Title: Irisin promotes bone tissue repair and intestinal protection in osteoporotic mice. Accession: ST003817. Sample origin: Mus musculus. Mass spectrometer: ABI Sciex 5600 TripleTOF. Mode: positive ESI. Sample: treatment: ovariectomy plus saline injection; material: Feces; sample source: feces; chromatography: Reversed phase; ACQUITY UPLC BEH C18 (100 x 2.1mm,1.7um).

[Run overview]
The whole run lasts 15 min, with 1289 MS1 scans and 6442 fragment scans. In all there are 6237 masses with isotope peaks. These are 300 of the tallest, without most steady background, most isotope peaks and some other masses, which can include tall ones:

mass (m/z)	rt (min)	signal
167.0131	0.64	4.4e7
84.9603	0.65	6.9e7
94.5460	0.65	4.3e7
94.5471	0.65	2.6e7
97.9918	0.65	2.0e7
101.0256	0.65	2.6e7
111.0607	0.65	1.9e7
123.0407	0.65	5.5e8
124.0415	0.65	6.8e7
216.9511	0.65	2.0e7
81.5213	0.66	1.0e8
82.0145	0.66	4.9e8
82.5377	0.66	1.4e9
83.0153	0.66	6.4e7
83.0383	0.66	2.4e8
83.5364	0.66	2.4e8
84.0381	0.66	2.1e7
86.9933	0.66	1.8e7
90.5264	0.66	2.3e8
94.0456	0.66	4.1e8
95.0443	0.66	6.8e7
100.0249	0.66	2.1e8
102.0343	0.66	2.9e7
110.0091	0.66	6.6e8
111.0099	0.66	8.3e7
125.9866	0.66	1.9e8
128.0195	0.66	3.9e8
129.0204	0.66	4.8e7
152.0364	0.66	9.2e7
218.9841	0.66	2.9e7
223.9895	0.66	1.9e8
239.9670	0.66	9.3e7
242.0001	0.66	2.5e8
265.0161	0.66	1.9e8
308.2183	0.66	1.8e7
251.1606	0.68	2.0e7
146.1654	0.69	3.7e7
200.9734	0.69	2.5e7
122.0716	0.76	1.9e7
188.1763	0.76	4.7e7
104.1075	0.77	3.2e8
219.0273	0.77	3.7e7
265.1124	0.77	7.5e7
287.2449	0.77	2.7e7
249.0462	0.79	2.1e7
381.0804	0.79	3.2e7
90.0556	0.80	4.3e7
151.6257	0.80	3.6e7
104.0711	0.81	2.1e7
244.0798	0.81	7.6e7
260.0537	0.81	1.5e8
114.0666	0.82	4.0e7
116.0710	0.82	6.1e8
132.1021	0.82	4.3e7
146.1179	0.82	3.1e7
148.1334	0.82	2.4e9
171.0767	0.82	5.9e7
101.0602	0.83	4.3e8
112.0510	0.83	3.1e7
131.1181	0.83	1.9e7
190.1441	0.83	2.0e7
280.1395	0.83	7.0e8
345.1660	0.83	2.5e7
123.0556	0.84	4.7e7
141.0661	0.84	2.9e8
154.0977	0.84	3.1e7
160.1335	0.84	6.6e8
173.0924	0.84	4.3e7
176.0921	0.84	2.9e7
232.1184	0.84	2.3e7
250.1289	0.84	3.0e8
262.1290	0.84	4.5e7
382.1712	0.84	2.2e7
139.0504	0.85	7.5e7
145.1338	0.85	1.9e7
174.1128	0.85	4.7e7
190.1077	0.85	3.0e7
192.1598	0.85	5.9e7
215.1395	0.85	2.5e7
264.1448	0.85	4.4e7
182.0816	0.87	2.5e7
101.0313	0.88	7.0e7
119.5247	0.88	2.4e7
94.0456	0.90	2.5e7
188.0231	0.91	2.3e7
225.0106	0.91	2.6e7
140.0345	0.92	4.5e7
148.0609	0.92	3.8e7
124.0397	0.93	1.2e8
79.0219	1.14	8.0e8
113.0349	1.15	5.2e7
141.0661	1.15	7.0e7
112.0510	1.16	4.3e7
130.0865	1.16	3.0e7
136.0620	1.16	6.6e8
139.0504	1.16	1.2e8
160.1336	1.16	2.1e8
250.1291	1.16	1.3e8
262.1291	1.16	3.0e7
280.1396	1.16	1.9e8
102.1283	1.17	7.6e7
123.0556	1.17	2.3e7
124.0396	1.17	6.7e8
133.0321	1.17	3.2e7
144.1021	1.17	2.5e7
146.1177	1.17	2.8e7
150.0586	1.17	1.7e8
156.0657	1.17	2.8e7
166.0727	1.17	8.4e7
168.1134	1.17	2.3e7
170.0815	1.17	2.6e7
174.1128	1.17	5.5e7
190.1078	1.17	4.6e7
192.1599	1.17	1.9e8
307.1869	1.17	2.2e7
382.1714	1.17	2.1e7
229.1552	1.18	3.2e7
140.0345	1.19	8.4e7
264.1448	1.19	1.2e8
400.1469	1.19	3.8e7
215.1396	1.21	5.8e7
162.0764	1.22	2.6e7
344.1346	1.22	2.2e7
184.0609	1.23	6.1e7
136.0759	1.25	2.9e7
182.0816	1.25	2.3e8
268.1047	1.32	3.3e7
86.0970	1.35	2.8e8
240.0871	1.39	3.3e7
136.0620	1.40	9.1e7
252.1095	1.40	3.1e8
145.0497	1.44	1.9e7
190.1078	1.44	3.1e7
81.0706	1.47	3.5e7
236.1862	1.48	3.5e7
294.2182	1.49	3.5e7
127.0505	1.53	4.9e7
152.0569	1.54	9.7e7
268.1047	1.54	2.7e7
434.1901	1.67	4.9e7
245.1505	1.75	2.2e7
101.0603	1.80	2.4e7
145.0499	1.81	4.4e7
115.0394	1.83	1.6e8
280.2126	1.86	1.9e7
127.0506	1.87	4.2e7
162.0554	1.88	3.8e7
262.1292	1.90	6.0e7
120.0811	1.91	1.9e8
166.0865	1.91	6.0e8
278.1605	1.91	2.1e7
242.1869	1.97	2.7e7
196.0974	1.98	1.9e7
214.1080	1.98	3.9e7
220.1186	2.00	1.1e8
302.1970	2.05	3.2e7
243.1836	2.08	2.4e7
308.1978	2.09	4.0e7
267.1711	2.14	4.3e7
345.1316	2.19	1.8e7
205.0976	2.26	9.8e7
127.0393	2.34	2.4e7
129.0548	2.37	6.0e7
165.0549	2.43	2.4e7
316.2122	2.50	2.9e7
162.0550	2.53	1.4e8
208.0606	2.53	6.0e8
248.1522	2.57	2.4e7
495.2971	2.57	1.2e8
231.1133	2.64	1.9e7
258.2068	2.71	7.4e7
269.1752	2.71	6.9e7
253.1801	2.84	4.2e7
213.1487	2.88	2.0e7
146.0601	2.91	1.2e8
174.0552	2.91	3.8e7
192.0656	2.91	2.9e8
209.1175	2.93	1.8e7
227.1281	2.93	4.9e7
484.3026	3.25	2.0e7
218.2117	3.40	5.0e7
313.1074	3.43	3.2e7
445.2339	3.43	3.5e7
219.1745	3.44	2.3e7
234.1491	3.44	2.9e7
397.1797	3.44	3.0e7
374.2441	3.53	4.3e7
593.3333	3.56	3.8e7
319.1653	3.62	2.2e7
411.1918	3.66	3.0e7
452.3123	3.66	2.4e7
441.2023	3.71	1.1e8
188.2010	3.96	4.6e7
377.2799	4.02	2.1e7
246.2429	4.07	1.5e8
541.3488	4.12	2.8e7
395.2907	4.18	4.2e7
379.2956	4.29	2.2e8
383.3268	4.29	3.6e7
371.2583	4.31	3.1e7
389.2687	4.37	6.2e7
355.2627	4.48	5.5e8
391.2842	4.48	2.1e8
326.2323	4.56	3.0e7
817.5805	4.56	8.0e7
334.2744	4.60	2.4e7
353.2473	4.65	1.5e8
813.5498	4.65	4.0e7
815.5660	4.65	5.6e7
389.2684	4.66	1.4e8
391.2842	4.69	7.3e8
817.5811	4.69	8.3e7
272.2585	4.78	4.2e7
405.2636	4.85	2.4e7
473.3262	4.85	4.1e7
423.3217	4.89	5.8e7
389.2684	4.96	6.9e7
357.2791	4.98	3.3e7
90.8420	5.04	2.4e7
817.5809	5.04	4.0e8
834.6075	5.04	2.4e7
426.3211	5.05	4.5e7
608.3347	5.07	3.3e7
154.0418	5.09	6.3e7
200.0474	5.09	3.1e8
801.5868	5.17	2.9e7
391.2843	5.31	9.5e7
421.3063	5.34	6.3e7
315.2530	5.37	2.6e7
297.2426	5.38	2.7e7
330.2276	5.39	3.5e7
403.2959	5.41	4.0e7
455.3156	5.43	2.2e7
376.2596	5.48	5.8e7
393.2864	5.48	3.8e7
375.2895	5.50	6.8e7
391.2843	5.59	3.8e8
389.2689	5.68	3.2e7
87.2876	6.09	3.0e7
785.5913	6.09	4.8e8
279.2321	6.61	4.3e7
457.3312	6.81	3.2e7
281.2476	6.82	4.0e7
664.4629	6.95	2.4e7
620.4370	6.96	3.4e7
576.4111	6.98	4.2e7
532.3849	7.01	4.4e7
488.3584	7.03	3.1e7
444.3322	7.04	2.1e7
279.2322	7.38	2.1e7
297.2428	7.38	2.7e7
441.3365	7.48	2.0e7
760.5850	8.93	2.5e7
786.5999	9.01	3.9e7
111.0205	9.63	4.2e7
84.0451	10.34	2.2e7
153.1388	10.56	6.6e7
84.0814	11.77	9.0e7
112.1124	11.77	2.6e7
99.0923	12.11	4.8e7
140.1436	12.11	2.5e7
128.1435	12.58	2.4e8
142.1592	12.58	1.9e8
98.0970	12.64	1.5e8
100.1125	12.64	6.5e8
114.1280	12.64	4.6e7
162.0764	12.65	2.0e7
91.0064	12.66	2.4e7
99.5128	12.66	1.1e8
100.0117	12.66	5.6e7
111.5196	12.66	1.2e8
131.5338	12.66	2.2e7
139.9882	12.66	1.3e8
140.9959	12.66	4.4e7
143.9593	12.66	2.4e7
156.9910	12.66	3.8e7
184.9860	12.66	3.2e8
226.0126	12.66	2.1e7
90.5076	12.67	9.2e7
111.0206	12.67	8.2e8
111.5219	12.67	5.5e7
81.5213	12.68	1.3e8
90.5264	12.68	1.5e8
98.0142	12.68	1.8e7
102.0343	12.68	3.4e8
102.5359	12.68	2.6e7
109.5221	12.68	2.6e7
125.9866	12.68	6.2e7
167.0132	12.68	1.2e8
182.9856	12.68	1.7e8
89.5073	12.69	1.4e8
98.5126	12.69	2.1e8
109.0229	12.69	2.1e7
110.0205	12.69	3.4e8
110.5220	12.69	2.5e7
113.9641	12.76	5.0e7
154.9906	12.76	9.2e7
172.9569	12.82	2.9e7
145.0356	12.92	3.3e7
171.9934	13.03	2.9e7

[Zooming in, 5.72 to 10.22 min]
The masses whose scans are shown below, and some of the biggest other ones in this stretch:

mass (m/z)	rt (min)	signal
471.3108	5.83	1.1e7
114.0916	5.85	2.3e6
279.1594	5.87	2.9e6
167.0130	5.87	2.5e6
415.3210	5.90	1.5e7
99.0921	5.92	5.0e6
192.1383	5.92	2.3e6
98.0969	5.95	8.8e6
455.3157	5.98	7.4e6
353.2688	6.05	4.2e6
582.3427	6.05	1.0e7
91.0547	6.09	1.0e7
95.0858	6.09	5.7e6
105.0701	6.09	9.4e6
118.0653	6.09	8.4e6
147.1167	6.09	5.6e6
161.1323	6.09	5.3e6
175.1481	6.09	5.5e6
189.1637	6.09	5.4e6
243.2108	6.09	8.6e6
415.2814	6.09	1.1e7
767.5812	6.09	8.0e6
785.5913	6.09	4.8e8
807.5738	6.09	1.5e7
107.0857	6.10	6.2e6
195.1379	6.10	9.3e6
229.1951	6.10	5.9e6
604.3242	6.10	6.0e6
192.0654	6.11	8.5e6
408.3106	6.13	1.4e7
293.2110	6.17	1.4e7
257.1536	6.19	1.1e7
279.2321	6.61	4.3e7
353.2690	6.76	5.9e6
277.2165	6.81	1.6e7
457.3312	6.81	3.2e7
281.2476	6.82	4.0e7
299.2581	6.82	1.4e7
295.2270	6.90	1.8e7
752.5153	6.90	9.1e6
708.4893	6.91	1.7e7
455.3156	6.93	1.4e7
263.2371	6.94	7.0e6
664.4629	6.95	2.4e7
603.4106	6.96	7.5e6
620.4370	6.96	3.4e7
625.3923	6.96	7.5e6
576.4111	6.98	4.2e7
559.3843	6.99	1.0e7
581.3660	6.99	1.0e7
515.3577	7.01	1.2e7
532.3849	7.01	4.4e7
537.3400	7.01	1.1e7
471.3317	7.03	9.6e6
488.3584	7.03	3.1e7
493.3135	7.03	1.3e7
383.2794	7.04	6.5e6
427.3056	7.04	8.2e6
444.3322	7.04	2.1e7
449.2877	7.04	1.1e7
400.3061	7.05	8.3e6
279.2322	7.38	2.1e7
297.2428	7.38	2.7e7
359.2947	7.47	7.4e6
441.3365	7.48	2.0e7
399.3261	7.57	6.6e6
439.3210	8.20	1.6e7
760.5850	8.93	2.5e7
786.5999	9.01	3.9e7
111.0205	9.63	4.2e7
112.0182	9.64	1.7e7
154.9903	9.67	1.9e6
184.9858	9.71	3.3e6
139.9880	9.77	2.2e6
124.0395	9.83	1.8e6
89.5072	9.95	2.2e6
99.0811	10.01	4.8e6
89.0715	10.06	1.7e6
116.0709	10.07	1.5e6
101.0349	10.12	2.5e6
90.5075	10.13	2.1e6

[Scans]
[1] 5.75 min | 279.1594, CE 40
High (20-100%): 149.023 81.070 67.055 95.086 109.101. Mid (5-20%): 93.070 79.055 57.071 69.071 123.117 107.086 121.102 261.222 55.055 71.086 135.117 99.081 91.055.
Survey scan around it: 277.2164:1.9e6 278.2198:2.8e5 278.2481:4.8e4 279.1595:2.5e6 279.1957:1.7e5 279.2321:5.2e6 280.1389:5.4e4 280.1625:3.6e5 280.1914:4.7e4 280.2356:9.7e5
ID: [M+H]+ of C16H22O4; a weak lead is Dibutyl phthalate, CCCCOC(=O)c1ccccc1C(=O)OCCCC or something close to it. The spectrum may be mixed.
Annotated peaks:
  149.023: C8H5O3+
  135.117: C10H15+
  123.117: C9H15+
  121.102: C9H13+
  109.101: C8H13+
  107.086: C8H11+
  99.081: C6H11O+
  95.086: C7H11+
  93.070: C7H9+
  91.055: C7H7+
  81.070: C6H9+
  79.055: C6H7+
  71.086: C5H11+
  69.071: C5H9+
  67.055: C5H7+
  57.071: C4H9+
  55.055: C4H7+

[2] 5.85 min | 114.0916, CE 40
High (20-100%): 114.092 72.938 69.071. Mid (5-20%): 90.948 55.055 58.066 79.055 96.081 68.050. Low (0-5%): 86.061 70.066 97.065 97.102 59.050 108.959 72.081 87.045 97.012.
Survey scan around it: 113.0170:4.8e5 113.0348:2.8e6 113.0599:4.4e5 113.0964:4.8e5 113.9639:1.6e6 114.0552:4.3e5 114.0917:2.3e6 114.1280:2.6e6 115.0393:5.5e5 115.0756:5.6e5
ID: C6H12NO+; most likely C6H11NO as [M+H]+. No structure assigned. The spectrum may be mixed.
Structure candidates, most likely first:
  Caprolactam, OC1=NCCCCC1 as [M+H]+, p=12%
  Aminocaproic acid, NCCCCCC(=O)O as [M+H-H2O]+, p=4%
  Leucine, CC(C)CC(N)C(=O)O as [M+H-H2O]+, p=4%
  3-iminohexan-2-one, CCCC(=N)C(C)=O as [M+H]+, p=3%
  other, p=77%
Annotated peaks:
  114.092: precursor
  97.065: C6H9O+ (NH3 lost)
  96.081: C6H10N+ (H2O lost)
  86.061: C4H8NO+ (C2H4 lost)
  79.055: C6H7+ (H2O + NH3 lost)
  72.081: C4H10N+ (C2H2O lost)
  70.066: C4H8N+ (C2H4O lost)
  69.071: C5H9+ (CH3NO lost)
  68.050: C4H6N+ (C2H6O lost)
  59.050: C3H7O+ (C3H5N lost)
  58.066: C3H8N+ (C3H4O lost)
  55.055: C4H7+ (C2H5NO lost)

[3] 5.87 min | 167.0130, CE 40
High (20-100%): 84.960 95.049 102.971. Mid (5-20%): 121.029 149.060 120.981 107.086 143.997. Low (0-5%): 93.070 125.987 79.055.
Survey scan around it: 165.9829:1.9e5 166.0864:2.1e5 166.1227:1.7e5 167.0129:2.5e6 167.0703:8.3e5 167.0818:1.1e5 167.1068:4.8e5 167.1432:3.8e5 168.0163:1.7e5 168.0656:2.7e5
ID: Reads as inorganic or metal-containing ion.

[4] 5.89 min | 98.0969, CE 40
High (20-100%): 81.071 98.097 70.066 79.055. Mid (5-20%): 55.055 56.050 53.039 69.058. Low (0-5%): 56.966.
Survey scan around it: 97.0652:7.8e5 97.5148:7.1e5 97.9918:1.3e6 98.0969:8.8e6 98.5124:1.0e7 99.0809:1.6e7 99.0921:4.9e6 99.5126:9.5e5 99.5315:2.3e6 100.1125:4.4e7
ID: C6H12N+; most likely C6H11N as [M+H]+. No structure assigned. The spectrum may be mixed.
Annotated peaks:
  98.097: precursor
  81.071: C6H9+ (NH3 lost)
  70.066: C4H8N+ (C2H4 lost)
  56.050: C3H6N+ (C3H6 lost)
  55.055: C4H7+ (C2H5N lost)
  53.039: C4H5+ (C2H7N lost)

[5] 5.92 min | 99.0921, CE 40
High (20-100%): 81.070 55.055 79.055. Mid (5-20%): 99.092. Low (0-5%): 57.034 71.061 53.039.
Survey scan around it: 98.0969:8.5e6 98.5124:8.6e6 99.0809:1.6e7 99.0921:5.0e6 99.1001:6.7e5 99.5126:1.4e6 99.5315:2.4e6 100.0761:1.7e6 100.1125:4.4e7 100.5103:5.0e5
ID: Fragments with one fitting formula: 55.055 C4H7+. No confident formula. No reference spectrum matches. The spectrum may be mixed.

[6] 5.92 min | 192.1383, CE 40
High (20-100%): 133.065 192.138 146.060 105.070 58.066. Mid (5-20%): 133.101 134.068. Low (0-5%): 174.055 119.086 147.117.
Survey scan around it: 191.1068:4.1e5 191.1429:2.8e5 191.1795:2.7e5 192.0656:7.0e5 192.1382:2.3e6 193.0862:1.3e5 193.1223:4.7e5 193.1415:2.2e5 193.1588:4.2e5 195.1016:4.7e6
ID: [M]+ of C12H18NO; a weak lead is (4-acetylphenyl)methyl-trimethylazanium, CC(=O)c1ccc(C[N+](C)(C)C)cc1 or something close to it.
Structure candidates for C12H18NO [M]+, most likely first:
  (4-acetylphenyl)methyl-trimethylazanium, CC(=O)c1ccc(C[N+](C)(C)C)cc1, p=43%
  other, p=57%
Annotated peaks:
  192.138: precursor
  147.117: C11H15+ (CH3NO lost)
  133.101: C10H13+ (C2H5NO lost)
  133.065: C9H9O+ (C3H9N lost)
  119.086: C9H11+ (C3H7NO lost)
  105.070: C8H9+ (C4H9NO lost)
  58.066: C3H8N+

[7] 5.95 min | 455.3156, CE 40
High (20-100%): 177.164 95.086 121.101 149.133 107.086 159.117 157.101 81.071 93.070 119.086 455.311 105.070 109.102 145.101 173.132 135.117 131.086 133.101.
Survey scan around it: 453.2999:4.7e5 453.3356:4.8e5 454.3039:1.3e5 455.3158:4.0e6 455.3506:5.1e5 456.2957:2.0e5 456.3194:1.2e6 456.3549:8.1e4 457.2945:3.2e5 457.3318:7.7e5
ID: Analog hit: enoxolone | CC1(C(=O)O)CCC2(C)CCC3(C)C(=CC(=O)C4C5(C)CCC(O)C(C)(C)C5CCC43C)C2C1 | [M+H-H2O]+ | delta +1.9793 | +O -CH2. That gives C29H43O4+. The link is tentative.
Annotated peaks:
  173.132: C13H17+
  159.117: C12H15+
  157.101: C12H13+
  149.133: C11H17+
  145.101: C11H13+
  135.117: C10H15+
  133.101: C10H13+
  131.086: C10H11+
  121.101: C9H13+
  119.086: C9H11+
  109.102: C8H13+
  107.086: C8H11+
  105.070: C8H9+
  95.086: C7H11+
  93.070: C7H9+
  81.071: C6H9+

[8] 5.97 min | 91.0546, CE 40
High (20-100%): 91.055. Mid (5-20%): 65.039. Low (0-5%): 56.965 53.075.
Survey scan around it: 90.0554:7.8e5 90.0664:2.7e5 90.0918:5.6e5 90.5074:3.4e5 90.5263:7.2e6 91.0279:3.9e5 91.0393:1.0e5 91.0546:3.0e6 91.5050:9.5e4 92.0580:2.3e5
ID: Best ion formula, uncertain: C7H7+. This scan alone may not settle the call. The spectrum may be mixed.
Annotated peaks:
  91.055: precursor
  65.039: C5H5+ (C2H2 lost)

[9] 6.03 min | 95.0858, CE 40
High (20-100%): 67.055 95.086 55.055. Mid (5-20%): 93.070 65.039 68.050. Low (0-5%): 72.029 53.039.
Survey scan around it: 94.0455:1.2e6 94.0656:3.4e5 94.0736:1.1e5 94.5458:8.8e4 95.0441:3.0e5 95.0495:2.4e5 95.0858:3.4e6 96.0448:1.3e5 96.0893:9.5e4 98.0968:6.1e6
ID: The ion is C7H11+. May be an in-source fragment.
Annotated peaks:
  95.086: precursor
  67.055: C5H7+ (C2H4 lost)
  65.039: C5H5+ (C2H6 lost)
  55.055: C4H7+ (C3H4 lost)
  53.039: C4H5+ (C3H6 lost)

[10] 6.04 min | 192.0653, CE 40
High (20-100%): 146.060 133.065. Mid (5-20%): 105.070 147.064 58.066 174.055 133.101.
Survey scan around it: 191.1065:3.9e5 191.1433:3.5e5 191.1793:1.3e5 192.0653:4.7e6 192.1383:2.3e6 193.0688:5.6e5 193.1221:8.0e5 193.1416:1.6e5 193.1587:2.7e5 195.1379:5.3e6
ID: The ion is C10H10NO3+.
Annotated peaks:
  174.055: C10H8NO2+ (H2O lost)
  146.060: C9H8NO+ (CH2O2 lost)
  133.065: C9H9O+ (CHNO2 lost)
  105.070: C8H9+ (C2HNO3 lost)

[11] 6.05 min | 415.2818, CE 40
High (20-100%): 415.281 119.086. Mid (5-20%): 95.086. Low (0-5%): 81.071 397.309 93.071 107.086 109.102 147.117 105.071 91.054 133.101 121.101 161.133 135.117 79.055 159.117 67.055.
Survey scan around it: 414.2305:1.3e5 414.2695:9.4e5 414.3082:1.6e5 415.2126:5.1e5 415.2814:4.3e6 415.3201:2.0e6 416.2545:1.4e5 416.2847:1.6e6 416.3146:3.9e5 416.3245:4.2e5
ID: C24H40O4, [M+Na]+: Deoxycholic acid or an isomer (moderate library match). CC(CCC(=O)O)C1CCC2C3CCC4CC(O)CCC4(C)C3CC(O)C12C.
Annotated peaks:
  415.281: precursor
  161.133: C12H17+
  159.117: C12H15+
  147.117: C11H15+
  135.117: C10H15+
  133.101: C10H13+
  121.101: C9H13+
  119.086: C9H11+
  109.102: C8H13+
  107.086: C8H11+
  105.071: C8H9+
  95.086: C7H11+
  93.071: C7H9+
  91.054: C7H7+
  81.071: C6H9+
  79.055: C6H7+
  67.055: C5H7+

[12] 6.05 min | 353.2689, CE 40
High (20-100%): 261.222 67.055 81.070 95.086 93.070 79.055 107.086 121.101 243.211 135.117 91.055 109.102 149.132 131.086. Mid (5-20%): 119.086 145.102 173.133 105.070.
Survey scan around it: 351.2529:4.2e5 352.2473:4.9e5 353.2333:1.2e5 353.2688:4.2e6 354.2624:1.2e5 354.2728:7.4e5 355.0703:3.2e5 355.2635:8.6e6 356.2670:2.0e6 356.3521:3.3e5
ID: [M+H]+ of MG 18:3, C21H36O4.
Annotated peaks:
  261.222: C18H29O+ (C3H8O3 lost)
  243.211: C18H27+
  173.133: C13H17+
  149.132: C11H17+
  145.102: C11H13+
  135.117: C10H15+
  131.086: C10H11+
  121.101: C9H13+
  119.086: C9H11+
  109.102: C8H13+
  107.086: C8H11+
  105.070: C8H9+
  95.086: C7H11+
  93.070: C7H9+
  91.055: C7H7+
  81.070: C6H9+
  79.055: C6H7+
  67.055: C5H7+

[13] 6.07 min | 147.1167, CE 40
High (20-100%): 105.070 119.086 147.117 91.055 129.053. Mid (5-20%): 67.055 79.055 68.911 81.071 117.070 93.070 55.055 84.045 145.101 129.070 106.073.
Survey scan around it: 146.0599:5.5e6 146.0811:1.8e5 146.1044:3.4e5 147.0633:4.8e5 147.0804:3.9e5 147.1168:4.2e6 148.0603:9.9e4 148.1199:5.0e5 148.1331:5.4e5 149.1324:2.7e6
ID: The ion is C11H15+.
Annotated peaks:
  147.117: precursor
  119.086: C9H11+ (C2H4 lost)
  117.070: C9H9+ (C2H6 lost)
  105.070: C8H9+ (C3H6 lost)
  93.070: C7H9+ (C4H6 lost)
  91.055: C7H7+ (C4H8 lost)
  81.071: C6H9+ (C5H6 lost)
  79.055: C6H7+ (C5H8 lost)
  67.055: C5H7+ (C6H8 lost)
  55.055: C4H7+ (C7H8 lost)

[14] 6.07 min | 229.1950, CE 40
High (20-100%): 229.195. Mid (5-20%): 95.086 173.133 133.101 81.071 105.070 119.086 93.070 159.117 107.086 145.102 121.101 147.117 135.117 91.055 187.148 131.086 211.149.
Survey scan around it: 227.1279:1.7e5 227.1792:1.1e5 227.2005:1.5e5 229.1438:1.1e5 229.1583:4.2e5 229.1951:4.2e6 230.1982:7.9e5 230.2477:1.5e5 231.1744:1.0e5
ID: The ion is C17H25+.
Annotated peaks:
  229.195: precursor
  187.148: C14H19+ (C3H6 lost)
  173.133: C13H17+ (C4H8 lost)
  159.117: C12H15+ (C5H10 lost)
  147.117: C11H15+ (C6H10 lost)
  145.102: C11H13+ (C6H12 lost)
  135.117: C10H15+ (C7H10 lost)
  133.101: C10H13+ (C7H12 lost)
  131.086: C10H11+ (C7H14 lost)
  121.101: C9H13+
  119.086: C9H11+
  107.086: C8H11+
  105.070: C8H9+
  95.086: C7H11+
  93.070: C7H9+
  91.055: C7H7+
  81.071: C6H9+

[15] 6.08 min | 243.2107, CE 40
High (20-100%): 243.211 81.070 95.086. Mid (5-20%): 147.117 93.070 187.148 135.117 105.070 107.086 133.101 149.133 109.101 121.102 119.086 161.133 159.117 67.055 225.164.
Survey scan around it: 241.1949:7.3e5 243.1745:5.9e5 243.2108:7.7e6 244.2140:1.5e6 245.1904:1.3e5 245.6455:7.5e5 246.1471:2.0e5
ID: The ion is C18H27+.
Annotated peaks:
  243.211: precursor
  187.148: C14H19+ (C4H8 lost)
  161.133: C12H17+ (C6H10 lost)
  159.117: C12H15+ (C6H12 lost)
  149.133: C11H17+ (C7H10 lost)
  147.117: C11H15+ (C7H12 lost)
  135.117: C10H15+
  133.101: C10H13+
  121.102: C9H13+
  119.086: C9H11+
  109.101: C8H13+
  107.086: C8H11+
  105.070: C8H9+
  95.086: C7H11+
  93.070: C7H9+
  81.070: C6H9+
  67.055: C5H7+

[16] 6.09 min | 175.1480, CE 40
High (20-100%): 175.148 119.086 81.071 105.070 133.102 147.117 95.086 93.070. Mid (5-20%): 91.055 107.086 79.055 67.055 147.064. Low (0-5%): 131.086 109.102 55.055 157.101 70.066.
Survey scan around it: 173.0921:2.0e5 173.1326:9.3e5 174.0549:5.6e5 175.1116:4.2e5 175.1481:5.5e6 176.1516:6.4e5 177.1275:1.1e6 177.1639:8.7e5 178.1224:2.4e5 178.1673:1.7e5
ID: The ion is C13H19+.
Annotated peaks:
  175.148: precursor
  147.117: C11H15+ (C2H4 lost)
  133.102: C10H13+ (C3H6 lost)
  131.086: C10H11+ (C3H8 lost)
  119.086: C9H11+ (C4H8 lost)
  109.102: C8H13+ (C5H6 lost)
  107.086: C8H11+ (C5H8 lost)
  105.070: C8H9+ (C5H10 lost)
  95.086: C7H11+ (C6H8 lost)
  93.070: C7H9+ (C6H10 lost)
  91.055: C7H7+ (C6H12 lost)
  81.071: C6H9+ (C7H10 lost)
  79.055: C6H7+ (C7H12 lost)
  67.055: C5H7+
  55.055: C4H7+

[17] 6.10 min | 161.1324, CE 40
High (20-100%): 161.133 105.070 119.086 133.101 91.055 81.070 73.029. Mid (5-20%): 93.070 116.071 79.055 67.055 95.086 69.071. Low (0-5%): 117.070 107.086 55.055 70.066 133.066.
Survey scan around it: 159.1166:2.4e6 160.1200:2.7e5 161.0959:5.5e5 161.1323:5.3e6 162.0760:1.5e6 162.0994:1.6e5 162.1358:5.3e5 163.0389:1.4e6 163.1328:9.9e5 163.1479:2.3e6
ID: Elutes with scan 15, whose fragments include this mass, so it may be a piece broken off in the ion source. Without that clue: The ion is C12H17+.
Annotated peaks:
  161.133: precursor
  133.101: C10H13+ (C2H4 lost)
  119.086: C9H11+ (C3H6 lost)
  117.070: C9H9+ (C3H8 lost)
  107.086: C8H11+ (C4H6 lost)
  105.070: C8H9+ (C4H8 lost)
  95.086: C7H11+ (C5H6 lost)
  93.070: C7H9+ (C5H8 lost)
  91.055: C7H7+ (C5H10 lost)
  81.070: C6H9+ (C6H8 lost)
  79.055: C6H7+ (C6H10 lost)
  69.071: C5H9+ (C7H8 lost)
  67.055: C5H7+ (C7H10 lost)
  55.055: C4H7+

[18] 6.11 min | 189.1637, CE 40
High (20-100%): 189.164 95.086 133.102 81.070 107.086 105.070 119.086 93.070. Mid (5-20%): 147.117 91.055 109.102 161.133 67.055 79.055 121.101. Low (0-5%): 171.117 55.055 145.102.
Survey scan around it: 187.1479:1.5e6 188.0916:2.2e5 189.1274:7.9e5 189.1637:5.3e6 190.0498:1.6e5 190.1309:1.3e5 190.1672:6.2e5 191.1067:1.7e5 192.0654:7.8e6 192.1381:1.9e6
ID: The ion is C14H21+.
Annotated peaks:
  189.164: precursor
  161.133: C12H17+ (C2H4 lost)
  147.117: C11H15+ (C3H6 lost)
  145.102: C11H13+ (C3H8 lost)
  133.102: C10H13+ (C4H8 lost)
  121.101: C9H13+ (C5H8 lost)
  119.086: C9H11+ (C5H10 lost)
  109.102: C8H13+ (C6H8 lost)
  107.086: C8H11+ (C6H10 lost)
  105.070: C8H9+ (C6H12 lost)
  95.086: C7H11+ (C7H10 lost)
  93.070: C7H9+ (C7H12 lost)
  91.055: C7H7+ (C7H14 lost)
  81.070: C6H9+
  79.055: C6H7+
  67.055: C5H7+
  55.055: C4H7+

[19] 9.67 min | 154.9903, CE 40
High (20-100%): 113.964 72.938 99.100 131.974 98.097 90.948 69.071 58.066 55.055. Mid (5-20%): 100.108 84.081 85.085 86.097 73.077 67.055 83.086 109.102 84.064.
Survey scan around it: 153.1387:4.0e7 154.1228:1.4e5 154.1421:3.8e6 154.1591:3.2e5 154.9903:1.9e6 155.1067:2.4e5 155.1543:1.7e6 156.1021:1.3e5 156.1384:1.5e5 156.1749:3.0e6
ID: Reads as inorganic or metal-containing ion. This scan alone may not settle the call. The spectrum may be mixed.

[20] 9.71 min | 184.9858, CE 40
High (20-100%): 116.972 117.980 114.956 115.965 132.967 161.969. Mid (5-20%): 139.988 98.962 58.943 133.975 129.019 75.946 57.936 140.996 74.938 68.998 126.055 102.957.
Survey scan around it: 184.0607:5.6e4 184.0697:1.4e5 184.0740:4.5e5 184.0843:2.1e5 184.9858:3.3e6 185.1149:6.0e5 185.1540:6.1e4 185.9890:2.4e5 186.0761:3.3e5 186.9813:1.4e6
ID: Reads as inorganic or metal-containing ion.

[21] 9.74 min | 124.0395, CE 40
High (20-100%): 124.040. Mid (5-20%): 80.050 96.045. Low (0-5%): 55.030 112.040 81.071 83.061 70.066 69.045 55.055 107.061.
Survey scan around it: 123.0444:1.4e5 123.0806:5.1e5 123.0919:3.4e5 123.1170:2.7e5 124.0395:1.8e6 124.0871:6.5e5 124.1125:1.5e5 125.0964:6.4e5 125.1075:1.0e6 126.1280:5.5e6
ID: [M+H]+ of C6H5NO2; best candidate, uncertain: nicotinic acid, O=C(O)c1cccnc1.
Structure candidates for C6H5NO2 [M+H]+, most likely first:
  nicotinic acid, O=C(O)c1cccnc1, p=57%
  Isonicotinic acid, O=C(O)c1ccncc1, p=7%
  1,4-dihydrofuro[3,4-b]pyrrol-6-one, O=C1OCc2cc[nH]c21, p=3%
  other, p=33%
Annotated peaks:
  124.040: precursor
  96.045: C5H6NO+ (CO lost)
  80.050: C5H6N+ (CO2 lost)

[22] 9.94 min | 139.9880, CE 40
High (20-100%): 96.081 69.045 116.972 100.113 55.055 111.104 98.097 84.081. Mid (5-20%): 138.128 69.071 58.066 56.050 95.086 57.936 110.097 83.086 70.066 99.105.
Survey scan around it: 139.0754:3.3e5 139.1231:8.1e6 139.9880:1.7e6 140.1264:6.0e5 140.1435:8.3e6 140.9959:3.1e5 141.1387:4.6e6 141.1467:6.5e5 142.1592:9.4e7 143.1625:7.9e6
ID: No confident formula. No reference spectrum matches. The spectrum may be mixed.

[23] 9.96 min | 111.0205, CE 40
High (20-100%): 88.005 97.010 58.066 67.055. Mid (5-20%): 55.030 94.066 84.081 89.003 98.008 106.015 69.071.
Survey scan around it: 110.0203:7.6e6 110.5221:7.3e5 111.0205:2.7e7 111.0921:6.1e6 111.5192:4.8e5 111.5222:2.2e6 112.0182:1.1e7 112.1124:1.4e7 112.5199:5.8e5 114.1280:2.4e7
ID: Fragments with one fitting formula: 55.030 C2H3N2+. No confident formula. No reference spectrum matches.

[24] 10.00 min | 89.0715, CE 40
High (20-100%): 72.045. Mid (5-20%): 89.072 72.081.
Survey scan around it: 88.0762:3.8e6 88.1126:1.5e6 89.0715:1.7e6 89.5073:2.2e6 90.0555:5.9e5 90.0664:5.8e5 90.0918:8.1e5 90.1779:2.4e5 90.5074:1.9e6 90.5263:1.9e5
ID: C3H9N2O+; most likely C3H8N2O as [M+H]+. No structure assigned. The spectrum may be mixed.
Structure candidates for C3H8N2O [M+H]+, most likely first:
  1,1-Dimethylurea, CN(C)C(N)=O, p=7%
  alaninamide, CC(N)C(N)=O, p=4%
  beta-alaninamide, NCCC(N)=O, p=3%
  other, p=86%
Annotated peaks:
  89.072: precursor
  72.045: C3H6NO+ (NH3 lost)

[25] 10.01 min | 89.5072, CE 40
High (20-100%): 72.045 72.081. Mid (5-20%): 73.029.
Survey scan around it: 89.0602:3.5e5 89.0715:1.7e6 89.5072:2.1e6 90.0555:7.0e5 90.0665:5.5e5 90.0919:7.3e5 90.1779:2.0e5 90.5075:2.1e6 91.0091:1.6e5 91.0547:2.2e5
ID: No confident formula. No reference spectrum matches. The spectrum may be mixed.

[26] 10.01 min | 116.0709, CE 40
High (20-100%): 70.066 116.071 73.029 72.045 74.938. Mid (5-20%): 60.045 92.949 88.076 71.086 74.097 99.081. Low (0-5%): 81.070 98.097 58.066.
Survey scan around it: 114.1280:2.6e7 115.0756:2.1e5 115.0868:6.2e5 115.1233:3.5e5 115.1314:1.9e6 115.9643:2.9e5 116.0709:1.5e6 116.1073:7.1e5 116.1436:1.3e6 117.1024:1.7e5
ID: C5H10NO2+; most likely C5H9NO2 as [M+H]+. No structure assigned. The spectrum may be mixed.
Structure candidates for C5H9NO2 [M+H]+, most likely first:
  Proline, O=C(O)C1CCCN1, p=11%
  other, p=89%
Annotated peaks:
  116.071: precursor
  88.076: C4H10NO+ (CO lost)
  73.029: C3H5O2+ (C2H5N lost)
  72.045: C3H6NO+ (C2H4O lost)
  70.066: C4H8N+ (CH2O2 lost)
  60.045: C2H6NO+ (C3H4O lost)
  58.066: C3H8N+ (C2H2O2 lost)

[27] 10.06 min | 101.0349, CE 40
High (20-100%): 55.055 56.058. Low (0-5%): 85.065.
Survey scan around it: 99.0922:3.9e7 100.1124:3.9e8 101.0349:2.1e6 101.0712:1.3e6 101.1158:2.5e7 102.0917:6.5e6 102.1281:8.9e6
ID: Best ion formula, uncertain: C3H5N2O2+. The spectrum may be mixed.

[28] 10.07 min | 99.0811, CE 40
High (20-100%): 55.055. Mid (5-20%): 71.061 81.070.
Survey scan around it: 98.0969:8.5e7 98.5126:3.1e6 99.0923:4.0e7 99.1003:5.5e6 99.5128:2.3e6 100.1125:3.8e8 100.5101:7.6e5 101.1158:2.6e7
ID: C6H11O+; most likely C6H10O as [M+H]+. No structure assigned. The spectrum may be mixed.
Structure candidates for C6H10O [M+H]+, most likely first:
  Mesityl oxide, CC(=O)C=C(C)C, p=41%
  2-Methyl-2-pentenal, CCC=C(C)C=O, p=5%
  4-Methyl-2-pentenal, CC(C)C=CC=O, p=3%
  other, p=51%
Annotated peaks:
  81.070: C6H9+ (H2O lost)
  55.055: C4H7+ (C2H4O lost)

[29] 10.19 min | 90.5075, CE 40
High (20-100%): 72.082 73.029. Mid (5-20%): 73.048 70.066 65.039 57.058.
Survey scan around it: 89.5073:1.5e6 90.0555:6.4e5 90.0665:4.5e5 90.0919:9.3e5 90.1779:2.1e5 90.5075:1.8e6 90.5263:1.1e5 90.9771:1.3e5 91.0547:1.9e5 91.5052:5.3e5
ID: No confident formula. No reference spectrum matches. The spectrum may be mixed.

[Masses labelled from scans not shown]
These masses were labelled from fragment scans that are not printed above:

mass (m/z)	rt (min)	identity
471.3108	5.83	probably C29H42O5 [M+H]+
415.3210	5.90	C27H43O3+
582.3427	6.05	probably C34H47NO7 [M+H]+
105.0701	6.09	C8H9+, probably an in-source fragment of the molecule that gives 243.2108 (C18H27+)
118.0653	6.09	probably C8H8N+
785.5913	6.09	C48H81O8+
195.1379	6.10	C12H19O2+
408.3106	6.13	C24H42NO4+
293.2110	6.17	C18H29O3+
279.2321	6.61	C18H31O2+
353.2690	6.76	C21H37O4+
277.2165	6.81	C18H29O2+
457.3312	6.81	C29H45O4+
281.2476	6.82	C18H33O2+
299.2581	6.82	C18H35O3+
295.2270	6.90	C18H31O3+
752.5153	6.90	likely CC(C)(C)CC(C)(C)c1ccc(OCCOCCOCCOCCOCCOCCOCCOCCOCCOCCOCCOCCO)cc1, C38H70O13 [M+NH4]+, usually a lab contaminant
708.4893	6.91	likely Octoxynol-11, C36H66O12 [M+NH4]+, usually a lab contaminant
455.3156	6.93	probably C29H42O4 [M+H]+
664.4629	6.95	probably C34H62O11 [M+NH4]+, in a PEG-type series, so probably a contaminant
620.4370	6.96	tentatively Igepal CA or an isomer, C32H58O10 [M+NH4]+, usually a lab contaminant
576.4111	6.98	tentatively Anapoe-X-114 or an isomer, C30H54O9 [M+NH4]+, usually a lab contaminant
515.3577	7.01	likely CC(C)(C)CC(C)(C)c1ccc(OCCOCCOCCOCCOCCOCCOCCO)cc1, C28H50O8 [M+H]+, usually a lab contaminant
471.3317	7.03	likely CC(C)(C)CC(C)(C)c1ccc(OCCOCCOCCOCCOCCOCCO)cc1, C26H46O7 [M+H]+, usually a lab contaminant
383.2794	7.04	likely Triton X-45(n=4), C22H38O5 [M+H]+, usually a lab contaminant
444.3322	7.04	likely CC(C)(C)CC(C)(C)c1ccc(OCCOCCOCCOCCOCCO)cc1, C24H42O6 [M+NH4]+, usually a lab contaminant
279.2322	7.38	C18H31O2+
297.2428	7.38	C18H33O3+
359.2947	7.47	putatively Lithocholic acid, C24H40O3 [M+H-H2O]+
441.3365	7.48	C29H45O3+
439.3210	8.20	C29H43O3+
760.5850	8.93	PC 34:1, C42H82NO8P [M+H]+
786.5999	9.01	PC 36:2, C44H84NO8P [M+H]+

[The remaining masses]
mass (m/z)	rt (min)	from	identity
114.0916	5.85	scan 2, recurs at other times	probably C6H11NO [M+H]+ (the spectrum may be mixed) (perhaps background, or a peak's tail)
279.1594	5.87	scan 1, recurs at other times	tentatively Dibutyl phthalate or an isomer, C16H22O4 [M+H]+ (the spectrum may be mixed), usually a lab contaminant (perhaps background, or a peak's tail)
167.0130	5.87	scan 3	probably an inorganic or metal-containing ion
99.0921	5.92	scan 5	no label
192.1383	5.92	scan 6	tentatively (4-acetylphenyl)methyl-trimethylazanium or an isomer, C12H18NO [M]+
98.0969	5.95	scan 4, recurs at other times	probably C6H11N [M+H]+ (the spectrum may be mixed) (perhaps background, or a peak's tail)
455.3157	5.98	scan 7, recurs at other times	C29H43O4+ (perhaps background, or a peak's tail)
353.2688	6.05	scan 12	MG 18:3, C21H36O4 [M+H]+
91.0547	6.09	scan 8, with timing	C7H7+, probably an in-source fragment of the molecule that gives 229.1951 (C17H25+)
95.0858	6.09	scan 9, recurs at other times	C7H11+ (perhaps background, or a peak's tail)
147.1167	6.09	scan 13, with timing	C11H15+, probably an in-source fragment of the molecule that gives 243.2108 (C18H27+)
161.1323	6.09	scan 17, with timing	C12H17+, probably an in-source fragment of the molecule that gives 243.2108 (C18H27+)
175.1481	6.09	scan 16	C13H19+
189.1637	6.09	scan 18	C14H21+
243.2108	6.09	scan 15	C18H27+
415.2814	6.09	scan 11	tentatively Deoxycholic acid or an isomer, C24H40O4 [M+Na]+
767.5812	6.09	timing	probably [M+H-H2O]+ of the molecule that gives 785.5913 (C48H80O8)
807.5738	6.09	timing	probably [2M+Na]+ of the molecule that gives 415.2814 (tentatively Deoxycholic acid or an isomer)
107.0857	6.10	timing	probably an in-source fragment of the molecule that gives 353.2688 (MG 18:3)
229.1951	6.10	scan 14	C17H25+
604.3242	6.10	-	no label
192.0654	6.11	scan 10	C10H10NO3+
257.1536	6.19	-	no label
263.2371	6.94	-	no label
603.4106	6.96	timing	probably [M+H]+ of the molecule that gives 620.4370 (tentatively Igepal CA or an isomer), usually a lab contaminant
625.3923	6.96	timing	probably [M+Na]+ of the molecule that gives 620.4370 (tentatively Igepal CA or an isomer), usually a lab contaminant
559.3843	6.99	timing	probably [M+H]+ of the molecule that gives 576.4111 (tentatively Anapoe-X-114 or an isomer), usually a lab contaminant
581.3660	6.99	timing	probably [M+Na]+ of the molecule that gives 576.4111 (tentatively Anapoe-X-114 or an isomer), usually a lab contaminant
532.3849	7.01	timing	probably [M+NH4]+ of the molecule that gives 515.3577 (C28H50O8), usually a lab contaminant
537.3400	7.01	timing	probably [M+Na]+ of the molecule that gives 515.3577 (C28H50O8), usually a lab contaminant
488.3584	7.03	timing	probably [M+NH4]+ of the molecule that gives 471.3317 (C26H46O7), usually a lab contaminant
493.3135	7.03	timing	probably [M+Na]+ of the molecule that gives 471.3317 (C26H46O7), usually a lab contaminant
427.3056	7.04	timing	probably [M+H]+ of the molecule that gives 444.3322 (likely CC(C)(C)CC(C)(C)c1ccc(OCCOCCOCCOCCOCCO)cc1), usually a lab contaminant
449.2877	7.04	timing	probably [M+Na]+ of the molecule that gives 444.3322 (likely CC(C)(C)CC(C)(C)c1ccc(OCCOCCOCCOCCOCCO)cc1), usually a lab contaminant
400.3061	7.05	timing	probably [M+NH4]+ of the molecule that gives 383.2794 (likely Triton X-45(n=4)), usually a lab contaminant
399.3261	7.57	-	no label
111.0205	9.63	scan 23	no label
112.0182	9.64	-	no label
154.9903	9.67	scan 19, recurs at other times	probably an inorganic or metal-containing ion (perhaps background, or a peak's tail)
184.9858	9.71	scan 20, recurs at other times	probably an inorganic or metal-containing ion (perhaps background, or a peak's tail)
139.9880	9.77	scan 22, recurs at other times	no label (perhaps background, or a peak's tail)
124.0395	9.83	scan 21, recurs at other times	tentatively nicotinic acid, C6H5NO2 [M+H]+ (perhaps background, or a peak's tail)
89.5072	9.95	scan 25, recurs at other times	no label (perhaps background, or a peak's tail)
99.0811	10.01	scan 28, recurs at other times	probably C6H10O [M+H]+ (the spectrum may be mixed) (perhaps background, or a peak's tail)
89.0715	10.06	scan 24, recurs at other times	probably C3H8N2O [M+H]+ (the spectrum may be mixed) (perhaps background, or a peak's tail)
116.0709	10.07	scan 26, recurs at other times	probably C5H9NO2 [M+H]+ (the spectrum may be mixed) (perhaps background, or a peak's tail)
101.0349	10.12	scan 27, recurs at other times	tentatively C3H5N2O2+ (the spectrum may be mixed) (perhaps background, or a peak's tail)
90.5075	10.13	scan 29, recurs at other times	no label (perhaps background, or a peak's tail)

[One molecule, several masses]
- At 6.05 min, 2 masses probably come from one molecule, MG 18:3 (C21H36O4): 353.2688 [M+H]+ and 107.0857 fragment.
- At 6.09 min, 2 masses probably come from one molecule, tentatively Deoxycholic acid or an isomer (C24H40O4): 415.2814 [M+Na]+ and 807.5738 [2M+Na]+.
- At 6.09 min, 2 masses probably come from one molecule, C48H80O8: 785.5913 [M+H]+ and 767.5812 [M+H-H2O]+.
- At 6.96 min, 3 masses probably come from one molecule, tentatively Igepal CA or an isomer (C32H58O10), usually a lab contaminant: 620.4370 [M+NH4]+, 603.4106 [M+H]+ and 625.3923 [M+Na]+.
- At 6.98 min, 3 masses probably come from one molecule, tentatively Anapoe-X-114 or an isomer (C30H54O9), usually a lab contaminant: 576.4111 [M+NH4]+, 559.3843 [M+H]+ and 581.3660 [M+Na]+.
- At 7.01 min, 3 masses probably come from one molecule, likely CC(C)(C)CC(C)(C)c1ccc(OCCOCCOCCOCCOCCOCCOCCO)cc1 (C28H50O8), usually a lab contaminant: 515.3577 [M+H]+, 537.3400 [M+Na]+ and 532.3849 [M+NH4]+.
- At 7.03 min, 3 masses probably come from one molecule, likely CC(C)(C)CC(C)(C)c1ccc(OCCOCCOCCOCCOCCOCCO)cc1 (C26H46O7), usually a lab contaminant: 471.3317 [M+H]+, 493.3135 [M+Na]+ and 488.3584 [M+NH4]+.
- At 7.04 min, 3 masses probably come from one molecule, likely CC(C)(C)CC(C)(C)c1ccc(OCCOCCOCCOCCOCCO)cc1 (C24H42O6), usually a lab contaminant: 444.3322 [M+NH4]+, 427.3056 [M+H]+ and 449.2877 [M+Na]+.
- At 7.04 min, 2 masses probably come from one molecule, likely Triton X-45(n=4) (C22H38O5), usually a lab contaminant: 383.2794 [M+H]+ and 400.3061 [M+NH4]+.